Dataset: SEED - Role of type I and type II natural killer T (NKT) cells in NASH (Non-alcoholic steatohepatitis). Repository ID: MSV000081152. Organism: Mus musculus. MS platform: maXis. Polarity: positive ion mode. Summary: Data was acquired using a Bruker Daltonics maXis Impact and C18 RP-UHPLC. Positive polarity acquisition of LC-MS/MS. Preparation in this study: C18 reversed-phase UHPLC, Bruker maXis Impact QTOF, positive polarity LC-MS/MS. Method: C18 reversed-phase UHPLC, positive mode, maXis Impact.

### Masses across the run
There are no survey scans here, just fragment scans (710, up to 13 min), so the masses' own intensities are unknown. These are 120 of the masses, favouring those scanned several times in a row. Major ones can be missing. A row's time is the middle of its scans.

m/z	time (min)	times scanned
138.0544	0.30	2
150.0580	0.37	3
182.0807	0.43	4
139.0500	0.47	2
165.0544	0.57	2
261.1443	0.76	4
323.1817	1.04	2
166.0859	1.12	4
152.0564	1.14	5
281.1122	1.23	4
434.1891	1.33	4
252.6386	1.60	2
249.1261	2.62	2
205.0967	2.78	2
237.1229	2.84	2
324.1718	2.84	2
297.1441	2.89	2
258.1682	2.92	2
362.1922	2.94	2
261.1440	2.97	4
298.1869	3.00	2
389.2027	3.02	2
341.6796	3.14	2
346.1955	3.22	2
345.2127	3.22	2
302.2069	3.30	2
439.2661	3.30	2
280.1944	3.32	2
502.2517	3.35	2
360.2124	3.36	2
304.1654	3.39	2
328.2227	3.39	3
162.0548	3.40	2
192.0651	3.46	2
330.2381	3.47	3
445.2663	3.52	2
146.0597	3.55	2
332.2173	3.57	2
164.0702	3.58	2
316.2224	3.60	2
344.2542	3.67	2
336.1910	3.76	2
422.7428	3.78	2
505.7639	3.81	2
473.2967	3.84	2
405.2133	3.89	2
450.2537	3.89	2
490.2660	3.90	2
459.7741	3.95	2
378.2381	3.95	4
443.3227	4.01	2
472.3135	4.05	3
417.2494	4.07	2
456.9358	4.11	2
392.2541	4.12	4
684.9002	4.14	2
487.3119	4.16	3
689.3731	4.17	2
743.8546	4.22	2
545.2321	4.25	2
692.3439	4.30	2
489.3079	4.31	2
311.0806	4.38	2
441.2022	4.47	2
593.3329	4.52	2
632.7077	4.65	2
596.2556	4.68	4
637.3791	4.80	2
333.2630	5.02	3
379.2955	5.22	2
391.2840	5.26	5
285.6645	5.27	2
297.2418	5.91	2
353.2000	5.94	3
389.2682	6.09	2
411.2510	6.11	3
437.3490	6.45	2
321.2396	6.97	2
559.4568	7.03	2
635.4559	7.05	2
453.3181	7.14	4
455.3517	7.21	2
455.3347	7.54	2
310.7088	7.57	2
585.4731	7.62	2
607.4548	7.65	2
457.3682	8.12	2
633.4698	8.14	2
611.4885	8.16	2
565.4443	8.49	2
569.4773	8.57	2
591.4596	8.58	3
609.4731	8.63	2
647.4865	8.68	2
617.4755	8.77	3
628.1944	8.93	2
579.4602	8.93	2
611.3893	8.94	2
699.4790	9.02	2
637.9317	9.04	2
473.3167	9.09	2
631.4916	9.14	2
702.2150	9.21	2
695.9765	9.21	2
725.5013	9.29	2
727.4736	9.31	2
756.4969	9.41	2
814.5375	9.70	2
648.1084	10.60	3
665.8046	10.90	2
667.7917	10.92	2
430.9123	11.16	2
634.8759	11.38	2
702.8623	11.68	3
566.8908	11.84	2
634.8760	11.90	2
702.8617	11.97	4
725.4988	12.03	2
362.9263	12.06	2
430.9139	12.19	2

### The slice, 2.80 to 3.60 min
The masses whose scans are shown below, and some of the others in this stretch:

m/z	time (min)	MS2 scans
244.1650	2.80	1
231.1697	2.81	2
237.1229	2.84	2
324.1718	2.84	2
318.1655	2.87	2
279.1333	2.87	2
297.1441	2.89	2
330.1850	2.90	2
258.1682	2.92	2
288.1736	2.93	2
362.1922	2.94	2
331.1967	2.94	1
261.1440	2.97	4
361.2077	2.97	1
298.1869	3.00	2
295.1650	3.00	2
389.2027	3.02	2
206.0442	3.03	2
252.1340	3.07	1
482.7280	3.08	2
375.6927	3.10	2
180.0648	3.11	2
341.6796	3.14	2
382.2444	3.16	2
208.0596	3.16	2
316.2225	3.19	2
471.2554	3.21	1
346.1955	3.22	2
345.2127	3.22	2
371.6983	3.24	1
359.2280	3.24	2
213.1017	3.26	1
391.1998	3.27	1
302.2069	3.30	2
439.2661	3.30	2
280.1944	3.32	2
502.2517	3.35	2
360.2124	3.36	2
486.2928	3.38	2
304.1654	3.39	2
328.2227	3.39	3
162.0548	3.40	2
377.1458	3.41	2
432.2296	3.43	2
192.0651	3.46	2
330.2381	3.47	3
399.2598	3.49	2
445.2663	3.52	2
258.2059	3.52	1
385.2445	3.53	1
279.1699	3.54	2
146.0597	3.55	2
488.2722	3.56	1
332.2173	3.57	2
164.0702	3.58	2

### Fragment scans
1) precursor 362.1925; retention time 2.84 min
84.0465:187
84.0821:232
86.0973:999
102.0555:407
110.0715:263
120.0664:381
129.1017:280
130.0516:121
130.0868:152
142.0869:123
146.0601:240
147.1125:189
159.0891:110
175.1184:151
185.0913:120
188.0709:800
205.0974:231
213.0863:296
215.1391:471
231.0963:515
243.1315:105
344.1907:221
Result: Ion C15H28N3O7+, likely [M+H]+ of C15H27N3O7; structure open. This scan alone may not settle the call. Confidence 0.90.
Possible structures for C15H27N3O7 [M+H]+ (probability):
- Thr-Glu-Leu, CC(C)CC(NC(=O)C(CCC(=O)O)NC(=O)C(N)C(C)O)C(=O)O (0.13)
- Thr-Glu-Ile, CCC(C)C(NC(=O)C(CCC(=O)O)NC(=O)C(N)C(C)O)C(=O)O (0.12)
- something else (0.75)
Peak formulas, by exact mass:
- 231.0963 = C9H15N2O5+ (loss of C6H13NO2)
- 215.1391 = C10H19N2O3+ (loss of C5H9NO4)
- 213.0863 = C9H13N2O4+ (loss of C6H15NO3)
- 188.0709 = C11H10NO2+
- 185.0913 = C8H13N2O3+ (loss of C7H15NO4)
- 147.1125 = C6H15N2O2+
- 146.0601 = C9H8NO+
- 142.0869 = C7H12NO2+
- 130.0868 = C6H12NO2+
- 130.0516 = C8H6N2+•
- 129.1017 = C6H13N2O+
- 110.0715 = C5H8N3+
- 102.0555 = C4H8NO2+
- 86.0973 = C5H12N+

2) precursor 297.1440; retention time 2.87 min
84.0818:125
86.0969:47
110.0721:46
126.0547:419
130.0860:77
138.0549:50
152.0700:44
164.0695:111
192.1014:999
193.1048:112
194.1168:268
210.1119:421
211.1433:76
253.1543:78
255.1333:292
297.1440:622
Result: Ion C14H21N2O5+, likely [M+H]+ of C14H20N2O5; structure open. Confidence 0.97. Likely class: Carboxylic acids and derivatives.
Possible structures for C14H20N2O5 [M+H]+ (probability):
- CC(=O)NC(CCCCn1cc(O)c(=O)cc1C)C(=O)O (in silico) (0.07)
- CC(=O)NC(CCCCn1ccc(=O)c(O)c1C)C(=O)O (in silico) (0.05)
- CC(=O)NC(CCCCNCC(=O)c1ccco1)C(=O)O (in silico) (0.04)
- something else (0.84)
Peak formulas, by exact mass:
- 297.1440 = C14H21N2O5+ precursor
- 255.1333 = C12H19N2O4+ (loss of C2H2O)
- 253.1543 = C13H21N2O3+ (loss of CO2)
- 211.1433 = C11H19N2O2+ (loss of C3H2O3)
- 210.1119 = C11H16NO3+ (loss of C3H5NO2)
- 194.1168 = C11H16NO2+ (loss of C3H5NO3)
- 192.1014 = C11H14NO2+ (loss of C3H7NO3)
- 164.0695 = C9H10NO2+ (loss of C5H11NO3)
- 152.0700 = C8H10NO2+ (loss of C6H11NO3)
- 138.0549 = C7H8NO2+ (loss of C7H13NO3)
- 130.0860 = C6H12NO2+ (loss of C8H9NO3)
- 126.0547 = C6H8NO2+ (loss of C8H13NO3)
- 86.0969 = C5H12N+

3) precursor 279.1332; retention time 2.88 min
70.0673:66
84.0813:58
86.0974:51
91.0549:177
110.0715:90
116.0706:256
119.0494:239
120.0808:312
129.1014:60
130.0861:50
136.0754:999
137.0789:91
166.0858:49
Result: Elutes with scan 2, and the two masses fit one molecule, C14H20N2O5, as [M+H]+ there and [M+H-H2O]+ here. Without that clue: Formula C14H18N2O4, ion [M+H]+. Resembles tyrosyl-proline (NC(Cc1ccc(O)cc1)C(=O)N1CCCC1C(=O)O) but not peak for peak; possibly an isomer.
Peak formulas, by exact mass:
- 136.0754 = C8H10NO+ (loss of C6H9NO3)
- 119.0494 = C8H7O+ (loss of C6H12N2O3)
- 116.0706 = C5H10NO2+ (loss of C9H9NO2)
- 91.0549 = C7H7+ (loss of C7H12N2O4)
- 84.0813 = C5H10N+ (loss of C9H9NO4)

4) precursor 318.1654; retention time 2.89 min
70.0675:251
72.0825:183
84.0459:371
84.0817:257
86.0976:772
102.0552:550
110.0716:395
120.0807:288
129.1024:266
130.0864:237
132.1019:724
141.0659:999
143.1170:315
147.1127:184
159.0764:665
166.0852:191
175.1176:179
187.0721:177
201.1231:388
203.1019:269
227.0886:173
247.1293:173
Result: Ion C13H24N3O6+, likely [M+H]+ of C13H23N3O6; structure open. Confidence 0.95.
Peak formulas, by exact mass:
- 247.1293 = C10H19N2O5+ (loss of C3H5NO)
- 203.1019 = C8H15N2O4+ (loss of C5H9NO2)
- 201.1231 = C9H17N2O3+ (loss of C4H7NO3)
- 187.0721 = C7H11N2O4+ (loss of C6H13NO2)
- 166.0852 = C9H12NO2+ (loss of C4H12N2O4)
- 159.0764 = C6H11N2O3+ (loss of C7H13NO3)
- 147.1127 = C6H15N2O2+ (loss of C7H9NO4)
- 143.1170 = C7H15N2O+ (loss of C6H9NO5)
- 141.0659 = C6H9N2O2+ (loss of C7H15NO4)
- 132.1019 = C6H14NO2+ (loss of C7H10N2O4)
- 130.0864 = C6H12NO2+ (loss of C7H12N2O4)
- 129.1024 = C6H13N2O+ (loss of C7H11NO5)
- 110.0716 = C5H8N3+
- 102.0552 = C4H8NO2+

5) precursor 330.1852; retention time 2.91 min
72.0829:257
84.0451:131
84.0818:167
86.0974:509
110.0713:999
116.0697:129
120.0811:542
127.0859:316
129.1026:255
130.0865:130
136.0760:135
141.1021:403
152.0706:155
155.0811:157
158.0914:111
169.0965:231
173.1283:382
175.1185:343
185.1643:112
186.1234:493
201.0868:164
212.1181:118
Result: Fragments with one fitting formula: 173.1283 C8H17N2O2+, 155.0811 C7H11N2O2+, 152.0706 C8H10NO2+, 141.1021 C7H13N2O+, 136.0760 C8H10NO+, 130.0865 C6H12NO2+, 129.1026 C6H13N2O+, 110.0713 C5H8N3+.

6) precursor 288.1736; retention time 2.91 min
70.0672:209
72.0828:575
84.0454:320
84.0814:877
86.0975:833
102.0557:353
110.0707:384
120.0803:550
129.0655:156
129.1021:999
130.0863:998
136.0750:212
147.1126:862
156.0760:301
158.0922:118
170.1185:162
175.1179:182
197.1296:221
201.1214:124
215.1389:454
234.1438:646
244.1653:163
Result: Fragments with one fitting formula: 158.0922 C6H12N3O2+, 156.0760 C6H10N3O2+, 147.1126 C6H15N2O2+, 130.0863 C6H12NO2+, 129.1021 C6H13N2O+, 129.0655 C5H9N2O2+, 110.0707 C5H8N3+, 84.0814 C5H10N+. Ranked ion formulas (unconfirmed): C13H26N3O2S+ 0.18.

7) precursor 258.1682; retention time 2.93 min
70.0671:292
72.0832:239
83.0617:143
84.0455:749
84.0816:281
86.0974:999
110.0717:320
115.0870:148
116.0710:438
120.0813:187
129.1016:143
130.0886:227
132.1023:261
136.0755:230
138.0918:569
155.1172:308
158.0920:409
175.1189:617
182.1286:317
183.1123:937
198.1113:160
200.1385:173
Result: Ion formula probably C13H24NO4+. This spectrum alone may not be enough to confirm it.

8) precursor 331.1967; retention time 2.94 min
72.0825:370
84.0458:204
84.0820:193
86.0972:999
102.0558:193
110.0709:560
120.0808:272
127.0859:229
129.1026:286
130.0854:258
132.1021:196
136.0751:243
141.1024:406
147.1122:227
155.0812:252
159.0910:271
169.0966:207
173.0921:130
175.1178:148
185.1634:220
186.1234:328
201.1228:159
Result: Ion C14H27N4O5+, likely [M+H]+ of C14H26N4O5; structure open. Confidence 0.93.
Peak formulas, by exact mass:
- 201.1228 = C9H17N2O3+ (loss of C5H10N2O2)
- 186.1234 = C8H16N3O2+ (loss of C6H11NO3)
- 175.1178 = C6H15N4O2+ (loss of C8H12O3)
- 173.0921 = C7H13N2O3+ (loss of C7H14N2O2)
- 169.0966 = C8H13N2O2+ (loss of C6H14N2O3)
- 159.0910 = C10H11N2+
- 155.0812 = C7H11N2O2+ (loss of C7H16N2O3)
- 147.1122 = C6H15N2O2+ (loss of C8H12N2O3)
- 141.1024 = C7H13N2O+ (loss of C7H14N2O4)
- 136.0751 = C8H10NO+ (loss of C6H17N3O4)
- 132.1021 = C6H14NO2+ (loss of C8H13N3O3)
- 130.0854 = C6H12NO2+
- 129.1026 = C6H13N2O+
- 127.0859 = C6H11N2O+
- 110.0709 = C5H8N3+
- 102.0558 = C4H8NO2+
- 86.0972 = C5H12N+

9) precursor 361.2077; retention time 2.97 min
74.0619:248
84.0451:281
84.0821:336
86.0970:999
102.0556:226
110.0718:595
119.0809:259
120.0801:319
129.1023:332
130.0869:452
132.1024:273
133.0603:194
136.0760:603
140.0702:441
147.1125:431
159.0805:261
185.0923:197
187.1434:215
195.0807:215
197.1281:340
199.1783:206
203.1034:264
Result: Ion C15H29N4O6+, likely [M+H]+ of C15H28N4O6; structure open. Confidence 0.91.
Peak formulas, by exact mass:
- 197.1281 = C10H17N2O2+ (loss of C5H12N2O4)
- 187.1434 = C9H19N2O2+ (loss of C6H10N2O4)
- 185.0923 = C8H13N2O3+ (loss of C7H16N2O3)
- 159.0805 = C11H11O+
- 147.1125 = C6H15N2O2+
- 140.0702 = C7H10NO2+
- 136.0760 = C8H10NO+
- 133.0603 = C4H9N2O3+
- 132.1024 = C6H14NO2+
- 130.0869 = C6H12NO2+
- 129.1023 = C6H13N2O+
- 119.0809 = C4H11N2O2+
- 110.0718 = C5H8N3+
- 102.0556 = C4H8NO2+
- 86.0970 = C5H12N+
- 84.0451 = C4H6NO+

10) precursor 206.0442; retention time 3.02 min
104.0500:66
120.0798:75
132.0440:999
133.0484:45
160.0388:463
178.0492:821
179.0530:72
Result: [M+H]+, C10H7NO4, O=C(O)c1cc(O)c2cccc(O)c2n1, xanthurenic acid [level 2].
Peak formulas, by exact mass:
- 178.0492 = C9H8NO3+ (loss of CO)
- 160.0388 = C9H6NO2+ (loss of CH2O2)
- 132.0440 = C8H6NO+ (loss of C2H2O3)
- 104.0500 = C7H6N+ (loss of C3H2O4)

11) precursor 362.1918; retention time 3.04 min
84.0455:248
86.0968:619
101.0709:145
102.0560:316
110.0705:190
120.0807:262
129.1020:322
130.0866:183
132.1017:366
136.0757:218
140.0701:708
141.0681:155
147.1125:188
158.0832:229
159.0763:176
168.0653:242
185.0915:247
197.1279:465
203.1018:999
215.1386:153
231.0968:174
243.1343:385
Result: Ion C15H28N3O7+, likely [M+H]+ of C15H27N3O7; structure open. Confidence 0.94.
Possible structures for C15H27N3O7 [M+H]+ (probability):
- Thr-Glu-Leu, CC(C)CC(NC(=O)C(CCC(=O)O)NC(=O)C(N)C(C)O)C(=O)O (0.16)
- Thr-Glu-Ile, CCC(C)C(NC(=O)C(CCC(=O)O)NC(=O)C(N)C(C)O)C(=O)O (0.14)
- something else (0.70)
Peak formulas, by exact mass:
- 243.1343 = C11H19N2O4+ (loss of C4H9NO3)
- 231.0968 = C9H15N2O5+ (loss of C6H13NO2)
- 215.1386 = C10H19N2O3+ (loss of C5H9NO4)
- 203.1018 = C8H15N2O4+ (loss of C7H13NO3)
- 197.1279 = C10H17N2O2+ (loss of C5H11NO5)
- 185.0915 = C8H13N2O3+ (loss of C7H15NO4)
- 168.0653 = C8H10NO3+ (loss of C7H18N2O4)
- 159.0763 = C6H11N2O3+
- 158.0832 = C10H10N2+•
- 147.1125 = C6H15N2O2+
- 140.0701 = C7H10NO2+
- 136.0757 = C8H10NO+
- 132.1017 = C6H14NO2+
- 130.0866 = C6H12NO2+
- 129.1020 = C6H13N2O+
- 110.0705 = C5H8N3+
- 101.0709 = C4H9N2O+
- 86.0968 = C5H12N+

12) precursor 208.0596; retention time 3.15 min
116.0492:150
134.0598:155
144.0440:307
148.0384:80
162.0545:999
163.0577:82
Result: Ion C10H10NO4+, likely [M+H]+ of C10H9NO4; structure open. Confidence 1.00.
Possible structures for C10H9NO4 [M+H]+ (probability):
- 2-(7-hydroxy-2-oxo-1,3-dihydroindol-3-yl)acetic acid, O=C(O)CC1C(=O)Nc2c(O)cccc21 (0.14)
- 2-(6-hydroxy-2-oxo-1,3-dihydroindol-3-yl)acetic acid, O=C(O)CC1C(=O)Nc2cc(O)ccc21 (0.05)
- 2-(5-hydroxy-2-oxo-1,3-dihydroindol-3-yl)acetic acid, O=C(O)CC1C(=O)Nc2ccc(O)cc21 (in silico) (0.03)
- something else (0.78)
Peak formulas, by exact mass:
- 162.0545 = C9H8NO2+ (loss of CH2O2)
- 148.0384 = C8H6NO2+ (loss of C2H4O2)
- 144.0440 = C9H6NO+ (loss of CH2O2 + H2O)
- 134.0598 = C8H8NO+ (loss of C2H2O3)
- 116.0492 = C8H6N+ (loss of C2H4O4)

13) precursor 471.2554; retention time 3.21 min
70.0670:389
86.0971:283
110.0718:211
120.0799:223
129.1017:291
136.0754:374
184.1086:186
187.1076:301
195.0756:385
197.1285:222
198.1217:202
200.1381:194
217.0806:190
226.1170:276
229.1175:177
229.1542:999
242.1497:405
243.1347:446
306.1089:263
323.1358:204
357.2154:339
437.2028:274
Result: Ion C20H35N6O7+, likely [M+H]+ of C20H34N6O7; structure open. Confidence 0.91.
Possible structures for C20H34N6O7 [M+H]+ (probability):
- CC(C)CC(NC(=O)C(CCC(N)=O)NC(=O)C1CCCN1C(=O)C(N)CC(N)=O)C(=O)O (in silico) (0.06)
- CCC(C)C(NC(=O)C(CCC(N)=O)NC(=O)C1CCCN1C(=O)C(N)CC(N)=O)C(=O)O (in silico) (0.06)
- something else (0.88)
Peak formulas, by exact mass:
- 306.1089 = C16H18O6+•
- 242.1497 = C11H20N3O3+
- 229.1542 = C11H21N2O3+
- 229.1175 = C10H17N2O4+
- 226.1170 = C8H14N6O2+•
- 217.0806 = C6H11N5O4+•
- 198.1217 = C7H14N6O+•
- 197.1285 = C10H17N2O2+
- 195.0756 = C9H11N2O3+
- 187.1076 = C8H15N2O3+
- 184.1086 = C8H14N3O2+
- 136.0754 = C8H10NO+
- 129.1017 = C6H13N2O+
- 110.0718 = C5H8N3+
- 86.0971 = C5H12N+

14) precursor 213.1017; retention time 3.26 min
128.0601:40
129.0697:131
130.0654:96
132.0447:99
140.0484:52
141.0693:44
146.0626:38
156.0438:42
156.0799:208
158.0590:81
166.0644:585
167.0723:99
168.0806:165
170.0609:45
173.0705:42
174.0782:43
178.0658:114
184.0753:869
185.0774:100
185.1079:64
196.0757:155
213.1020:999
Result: C13H13N2O+ fits the precursor's mass; [M+H]+ of C13H12N2O. Structure not assigned.
Peak formulas, by exact mass:
- 213.1020 = C13H13N2O+ precursor
- 196.0757 = C13H10NO+ (loss of NH3)
- 185.1079 = C12H13N2+ (loss of CO)
- 184.0753 = C12H10NO+ (loss of CH3N)
- 178.0658 = C13H8N+ (loss of H2O + NH3)
- 173.0705 = C10H9N2O+ (loss of C3H4)
- 168.0806 = C12H10N+ (loss of CH3NO)
- 167.0723 = C12H9N+•
- 166.0644 = C12H8N+ (loss of CH5NO)
- 158.0590 = C10H8NO+ (loss of C3H5N)
- 156.0799 = C11H10N+ (loss of C2H3NO)
- 156.0438 = C10H6NO+ (loss of C3H7N)
- 141.0693 = C11H9+ (loss of C2H4N2O)
- 140.0484 = C10H6N+ (loss of C3H7NO)
- 132.0447 = C8H6NO+ (loss of C5H7N)
- 130.0654 = C9H8N+ (loss of C4H5NO)
- 129.0697 = C10H9+ (loss of C3H4N2O)

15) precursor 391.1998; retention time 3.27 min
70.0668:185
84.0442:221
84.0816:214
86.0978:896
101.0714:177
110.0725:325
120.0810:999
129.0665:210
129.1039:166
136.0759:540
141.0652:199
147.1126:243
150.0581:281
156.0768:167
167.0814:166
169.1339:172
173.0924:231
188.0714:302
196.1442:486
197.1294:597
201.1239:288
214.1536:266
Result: Ion C16H31N4O5S+, likely [M+H]+ of C16H30N4O5S; structure open. Confidence 0.97.
Peak formulas, by exact mass:
- 201.1239 = C9H17N2O3+ (loss of C7H14N2O2S)
- 196.1442 = C10H18N3O+ (loss of C6H13NO4S)
- 188.0714 = C11H10NO2+
- 173.0924 = C7H13N2O3+
- 169.1339 = C9H17N2O+
- 167.0814 = C8H11N2O2+
- 156.0768 = C6H10N3O2+
- 150.0581 = C5H12NO2S+
- 147.1126 = C6H15N2O2+
- 141.0652 = C6H9N2O2+
- 136.0759 = C8H10NO+
- 129.0665 = C5H9N2O2+
- 101.0714 = C4H9N2O+
- 84.0816 = C5H10N+
- 84.0442 = C4H6NO+

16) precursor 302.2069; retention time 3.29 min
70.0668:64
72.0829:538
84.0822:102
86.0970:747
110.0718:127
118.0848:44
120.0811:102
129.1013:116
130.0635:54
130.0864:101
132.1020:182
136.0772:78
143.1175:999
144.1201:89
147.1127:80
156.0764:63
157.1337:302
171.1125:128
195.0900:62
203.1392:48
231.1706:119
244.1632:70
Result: Ion C14H28N3O4+, likely [M+H]+ of C14H27N3O4; structure open. Confidence 0.96.
Possible structures for C14H27N3O4 [M+H]+ (probability):
- Ala-Val-Leu, CC(C)CC(NC(=O)C(NC(=O)C(C)N)C(C)C)C(=O)O (0.19)
- Ala-Val-Ile, CCC(C)C(NC(=O)C(NC(=O)C(C)N)C(C)C)C(=O)O (0.11)
- something else (0.70)
Peak formulas, by exact mass:
- 231.1706 = C11H23N2O3+ (loss of C3H5NO)
- 203.1392 = C9H19N2O3+ (loss of C5H9NO)
- 171.1125 = C8H15N2O2+ (loss of C6H13NO2)
- 157.1337 = C8H17N2O+ (loss of C6H11NO3)
- 156.0764 = C6H10N3O2+ (loss of C8H18O2)
- 147.1127 = C6H15N2O2+ (loss of C8H13NO2)
- 143.1175 = C7H15N2O+ (loss of C7H13NO3)
- 132.1020 = C6H14NO2+ (loss of C8H14N2O2)
- 130.0864 = C6H12NO2+ (loss of C8H16N2O2)
- 129.1013 = C6H13N2O+ (loss of C8H15NO3)
- 110.0718 = C5H8N3+ (loss of C9H20O4)
- 86.0970 = C5H12N+

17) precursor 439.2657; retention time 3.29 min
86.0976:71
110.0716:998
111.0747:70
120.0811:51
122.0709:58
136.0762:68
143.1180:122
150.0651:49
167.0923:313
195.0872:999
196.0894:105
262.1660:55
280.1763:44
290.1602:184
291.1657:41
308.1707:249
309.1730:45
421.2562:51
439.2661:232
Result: Ion C20H35N6O5+, likely [M+H]+ of C20H34N6O5; structure open. Confidence 0.99.
Peak formulas, by exact mass:
- 439.2661 = C20H35N6O5+ precursor
- 421.2562 = C20H33N6O4+ (loss of H2O)
- 308.1707 = C14H22N5O3+ (loss of C6H13NO2)
- 290.1602 = C14H20N5O2+ (loss of C6H15NO3)
- 280.1763 = C13H22N5O2+ (loss of C7H13NO3)
- 262.1660 = C13H20N5O+ (loss of C7H15NO4)
- 195.0872 = C8H11N4O2+
- 167.0923 = C7H11N4O+
- 143.1180 = C7H15N2O+
- 136.0762 = C8H10NO+
- 122.0709 = C6H8N3+
- 110.0716 = C5H8N3+

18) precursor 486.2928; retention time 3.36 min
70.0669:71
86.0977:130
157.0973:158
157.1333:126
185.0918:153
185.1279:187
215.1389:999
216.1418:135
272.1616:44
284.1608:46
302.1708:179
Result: Ion C22H40N5O7+, likely [M+H]+ of C22H39N5O7; structure open. Confidence 0.97.
Possible structures for C22H39N5O7 [M+H]+ (probability):
- CC(C)CC(N)C(=O)NC(C)C(=O)NC(CO)C(=O)N1CCCC1C(=O)NC(C(=O)O)C(C)C (in silico) (0.09)
- CC(C)CC(NC(=O)C(C)N)C(=O)NC(CO)C(=O)N1CCCC1C(=O)NC(C(=O)O)C(C)C (in silico) (0.03)
- something else (0.88)
Peak formulas, by exact mass:
- 302.1708 = C13H24N3O5+ (loss of C9H16N2O2)
- 284.1608 = C13H22N3O4+
- 215.1389 = C10H19N2O3+
- 185.1279 = C9H17N2O2+
- 185.0918 = C8H13N2O3+
- 157.1333 = C8H17N2O+
- 157.0973 = C7H13N2O2+

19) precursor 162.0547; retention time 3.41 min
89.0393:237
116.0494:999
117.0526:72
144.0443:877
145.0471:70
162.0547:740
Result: Ion C9H8NO2+, likely [M+H]+ of C9H7NO2; structure open. Confidence 0.98.
Possible structures for C9H7NO2 [M+H]+ (probability):
- 2,4-Quinolinediol, Oc1cc(O)c2ccccc2n1 (0.21)
- 2,8-Quinolinediol, O=c1ccc2cccc(O)c2[nH]1 (0.06)
- quinoline-2,6-diol, Oc1ccc2nc(O)ccc2c1 (0.04)
- 7-hydroxy-1H-quinolin-2-one, O=c1ccc2ccc(O)cc2[nH]1 (0.04)
- something else (0.65)
Peak formulas, by exact mass:
- 162.0547 = C9H8NO2+ precursor
- 144.0443 = C9H6NO+ (loss of H2O)
- 116.0494 = C8H6N+ (loss of CH2O2)
- 89.0393 = C7H5+ (loss of C2H3NO2)

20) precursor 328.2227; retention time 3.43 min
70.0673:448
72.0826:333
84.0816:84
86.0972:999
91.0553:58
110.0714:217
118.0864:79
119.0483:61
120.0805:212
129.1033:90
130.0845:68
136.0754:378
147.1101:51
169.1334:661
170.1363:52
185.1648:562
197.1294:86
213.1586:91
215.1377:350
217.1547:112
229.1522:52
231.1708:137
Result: Ion C16H30N3O4+, likely [M+H]+ of C16H29N3O4; structure open. Confidence 0.96.
Possible structures for C16H29N3O4 [M+H]+ (probability):
- Pro-Val-Ile, CCC(C)C(NC(=O)C(NC(=O)C1CCCN1)C(C)C)C(=O)O (0.20)
- something else (0.80)
Peak formulas, by exact mass:
- 231.1708 = C11H23N2O3+ (loss of C5H7NO)
- 217.1547 = C10H21N2O3+ (loss of C6H9NO)
- 213.1586 = C11H21N2O2+ (loss of C5H9NO2)
- 185.1648 = C10H21N2O+ (loss of C6H9NO3)
- 169.1334 = C9H17N2O+ (loss of C7H13NO3)
- 136.0754 = C8H10NO+ (loss of C8H20N2O3)
- 119.0483 = C8H7O+
- 118.0864 = C5H12NO2+
- 110.0714 = C5H8N3+
- 86.0972 = C5H12N+
- 84.0816 = C5H10N+

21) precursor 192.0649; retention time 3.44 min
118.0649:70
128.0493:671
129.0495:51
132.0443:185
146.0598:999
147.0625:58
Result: [M+H]+ of (2-oxo-2,3-dihydro-1H-indol-3-yl)acetic acid (C10H9NO3); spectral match. c1cccc2c1C(CC(=O)O)C(=O)N2 Ambiguous: 2-oxo-1,2,3,4-tetrahydroquinoline-4-carboxylic acid (O=C1CC(C(=O)O)c2ccccc2N1) fits too.
Peak formulas, by exact mass:
- 146.0598 = C9H8NO+ (loss of CH2O2)
- 132.0443 = C8H6NO+ (loss of C2H4O2)
- 128.0493 = C9H6N+ (loss of CH2O2 + H2O)
- 118.0649 = C8H8N+ (loss of C2H2O3)

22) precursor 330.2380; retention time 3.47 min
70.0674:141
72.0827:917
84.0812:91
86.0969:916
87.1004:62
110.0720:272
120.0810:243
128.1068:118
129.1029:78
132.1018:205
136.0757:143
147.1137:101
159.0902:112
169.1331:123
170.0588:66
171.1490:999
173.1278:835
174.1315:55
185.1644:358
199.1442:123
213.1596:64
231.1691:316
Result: Ion C16H32N3O4+, likely [M+H]+ of C16H31N3O4; structure open. Confidence 0.98.
Peak formulas, by exact mass:
- 231.1691 = C11H23N2O3+ (loss of C5H9NO)
- 213.1596 = C11H21N2O2+ (loss of C5H11NO2)
- 199.1442 = C10H19N2O2+ (loss of C6H13NO2)
- 185.1644 = C10H21N2O+ (loss of C6H11NO3)
- 173.1278 = C8H17N2O2+ (loss of C8H15NO2)
- 171.1490 = C9H19N2O+ (loss of C7H13NO3)
- 169.1331 = C9H17N2O+ (loss of C7H15NO3)
- 136.0757 = C8H10NO+
- 132.1018 = C6H14NO2+ (loss of C10H18N2O2)
- 129.1029 = C6H13N2O+
- 128.1068 = C7H14NO+
- 110.0720 = C5H8N3+
- 86.0969 = C5H12N+
- 84.0812 = C5H10N+

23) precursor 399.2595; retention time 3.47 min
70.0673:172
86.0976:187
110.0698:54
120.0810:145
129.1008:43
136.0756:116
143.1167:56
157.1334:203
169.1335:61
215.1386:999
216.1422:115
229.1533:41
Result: Ion C19H35N4O5+, likely [M+H]+ of C19H34N4O5; structure open. Confidence 0.97.
Possible structures for C19H34N4O5 [M+H]+ (probability):
- CCC(C)C(NC(=O)C(C)N)C(=O)N1CCCC1C(=O)NC(C(=O)O)C(C)C (in silico) (0.07)
- CC(C)CC(NC(=O)C(C)N)C(=O)N1CCCC1C(=O)NC(C(=O)O)C(C)C (in silico) (0.06)
- CC(C)CC(N)C(=O)NC(C)C(=O)N1CCCC1C(=O)NC(C(=O)O)C(C)C (in silico) (0.03)
- something else (0.84)
Peak formulas, by exact mass:
- 215.1386 = C10H19N2O3+ (loss of C9H16N2O2)
- 169.1335 = C9H17N2O+
- 157.1334 = C8H17N2O+
- 143.1167 = C7H15N2O+
- 136.0756 = C8H10NO+

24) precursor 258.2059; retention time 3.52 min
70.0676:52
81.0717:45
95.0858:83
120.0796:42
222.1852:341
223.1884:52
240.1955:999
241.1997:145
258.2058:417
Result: Ion C14H28NO3+, likely [M+H]+ of C14H27NO3; structure open. Confidence 0.92.
Possible structures for C14H27NO3 [M+H]+ (probability):
- CC1NC(CCCCCCCC(=O)O)CCC1O (0.21)
- something else (0.79)
Peak formulas, by exact mass:
- 258.2058 = C14H28NO3+ precursor
- 240.1955 = C14H26NO2+ (loss of H2O)
- 222.1852 = C14H24NO+ (loss of 2 H2O)
- 95.0858 = C7H11+ (loss of C7H17NO3)

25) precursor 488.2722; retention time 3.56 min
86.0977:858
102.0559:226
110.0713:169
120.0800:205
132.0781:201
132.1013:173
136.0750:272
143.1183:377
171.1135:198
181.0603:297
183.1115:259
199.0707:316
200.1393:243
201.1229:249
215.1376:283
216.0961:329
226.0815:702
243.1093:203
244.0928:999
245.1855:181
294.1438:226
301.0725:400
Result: Ion C21H38N5O8+, likely [M+H]+ of C21H37N5O8; structure open. Confidence 0.97.
Peak formulas, by exact mass:
- 294.1438 = C14H20N3O4+ (loss of C7H18N2O4)
- 245.1855 = C12H25N2O3+
- 244.0928 = C9H14N3O5+
- 243.1093 = C9H15N4O4+
- 226.0815 = C9H12N3O4+
- 201.1229 = C9H17N2O3+
- 200.1393 = C9H18N3O2+
- 199.0707 = C8H11N2O4+
- 183.1115 = C7H13N5O+•
- 181.0603 = C8H9N2O3+
- 171.1135 = C8H15N2O2+
- 143.1183 = C7H15N2O+
- 136.0750 = C8H10NO+
- 132.1013 = C6H14NO2+
- 110.0713 = C5H8N3+

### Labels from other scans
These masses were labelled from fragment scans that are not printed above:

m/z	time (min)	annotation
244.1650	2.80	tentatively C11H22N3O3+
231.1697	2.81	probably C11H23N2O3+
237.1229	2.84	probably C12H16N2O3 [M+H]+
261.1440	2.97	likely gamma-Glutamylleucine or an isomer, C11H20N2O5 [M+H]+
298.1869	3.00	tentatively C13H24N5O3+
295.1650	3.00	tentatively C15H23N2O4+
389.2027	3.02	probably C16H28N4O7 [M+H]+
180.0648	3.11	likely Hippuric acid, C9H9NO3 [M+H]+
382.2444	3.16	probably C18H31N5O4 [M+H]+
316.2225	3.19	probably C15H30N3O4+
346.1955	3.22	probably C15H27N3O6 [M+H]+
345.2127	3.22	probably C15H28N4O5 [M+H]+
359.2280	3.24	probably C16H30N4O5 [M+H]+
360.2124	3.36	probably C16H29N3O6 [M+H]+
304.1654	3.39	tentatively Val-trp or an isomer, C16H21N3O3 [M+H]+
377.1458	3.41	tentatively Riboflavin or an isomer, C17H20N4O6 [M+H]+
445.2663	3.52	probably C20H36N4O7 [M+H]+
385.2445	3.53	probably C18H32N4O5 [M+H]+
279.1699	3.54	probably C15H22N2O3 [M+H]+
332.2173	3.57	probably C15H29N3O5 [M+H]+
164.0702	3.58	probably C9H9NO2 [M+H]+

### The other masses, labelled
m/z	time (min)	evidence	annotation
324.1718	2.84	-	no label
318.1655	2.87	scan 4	probably C13H23N3O6 [M+H]+
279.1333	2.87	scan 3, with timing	tentatively tyrosyl-proline or an isomer, C14H18N2O4 [M+H]+, though it may just be [M+H-H2O]+ of the molecule that gives 297.1441 (C14H20N2O5)
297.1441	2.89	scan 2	probably C14H20N2O5 [M+H]+
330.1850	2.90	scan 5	no label
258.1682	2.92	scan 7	tentatively C13H24NO4+
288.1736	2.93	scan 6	no label
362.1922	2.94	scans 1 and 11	probably C15H27N3O7 [M+H]+
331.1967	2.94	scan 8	probably C14H26N4O5 [M+H]+
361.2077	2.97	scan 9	probably C15H28N4O6 [M+H]+
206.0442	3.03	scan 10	putatively xanthurenic acid, C10H7NO4 [M+H]+
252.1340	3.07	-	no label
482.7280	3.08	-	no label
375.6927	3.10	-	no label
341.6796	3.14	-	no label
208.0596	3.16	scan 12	probably C10H9NO4 [M+H]+
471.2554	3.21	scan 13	probably C20H34N6O7 [M+H]+
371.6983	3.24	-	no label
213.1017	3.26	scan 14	probably C13H12N2O [M+H]+
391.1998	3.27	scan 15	probably C16H30N4O5S [M+H]+
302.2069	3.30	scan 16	probably C14H27N3O4 [M+H]+
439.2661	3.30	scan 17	probably C20H34N6O5 [M+H]+
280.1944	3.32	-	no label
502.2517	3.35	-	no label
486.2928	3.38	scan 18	probably C22H39N5O7 [M+H]+
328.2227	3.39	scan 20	probably C16H29N3O4 [M+H]+
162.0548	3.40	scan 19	probably C9H7NO2 [M+H]+
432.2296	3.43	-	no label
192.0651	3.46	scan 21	putatively (2-oxo-2,3-dihydro-1H-indol-3-yl)acetic acid or an isomer, C10H9NO3 [M+H]+
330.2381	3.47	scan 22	probably C16H31N3O4 [M+H]+
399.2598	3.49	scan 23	probably C19H34N4O5 [M+H]+
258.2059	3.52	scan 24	probably C14H27NO3 [M+H]+
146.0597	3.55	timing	probably [M+H-H2O]+ of the molecule that gives 164.0702 (C9H9NO2)
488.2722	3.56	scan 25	probably C21H37N5O8 [M+H]+

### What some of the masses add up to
- At 3.58 min, 2 masses probably come from one molecule, C9H9NO2: 164.0702 [M+H]+ and 146.0597 [M+H-H2O]+.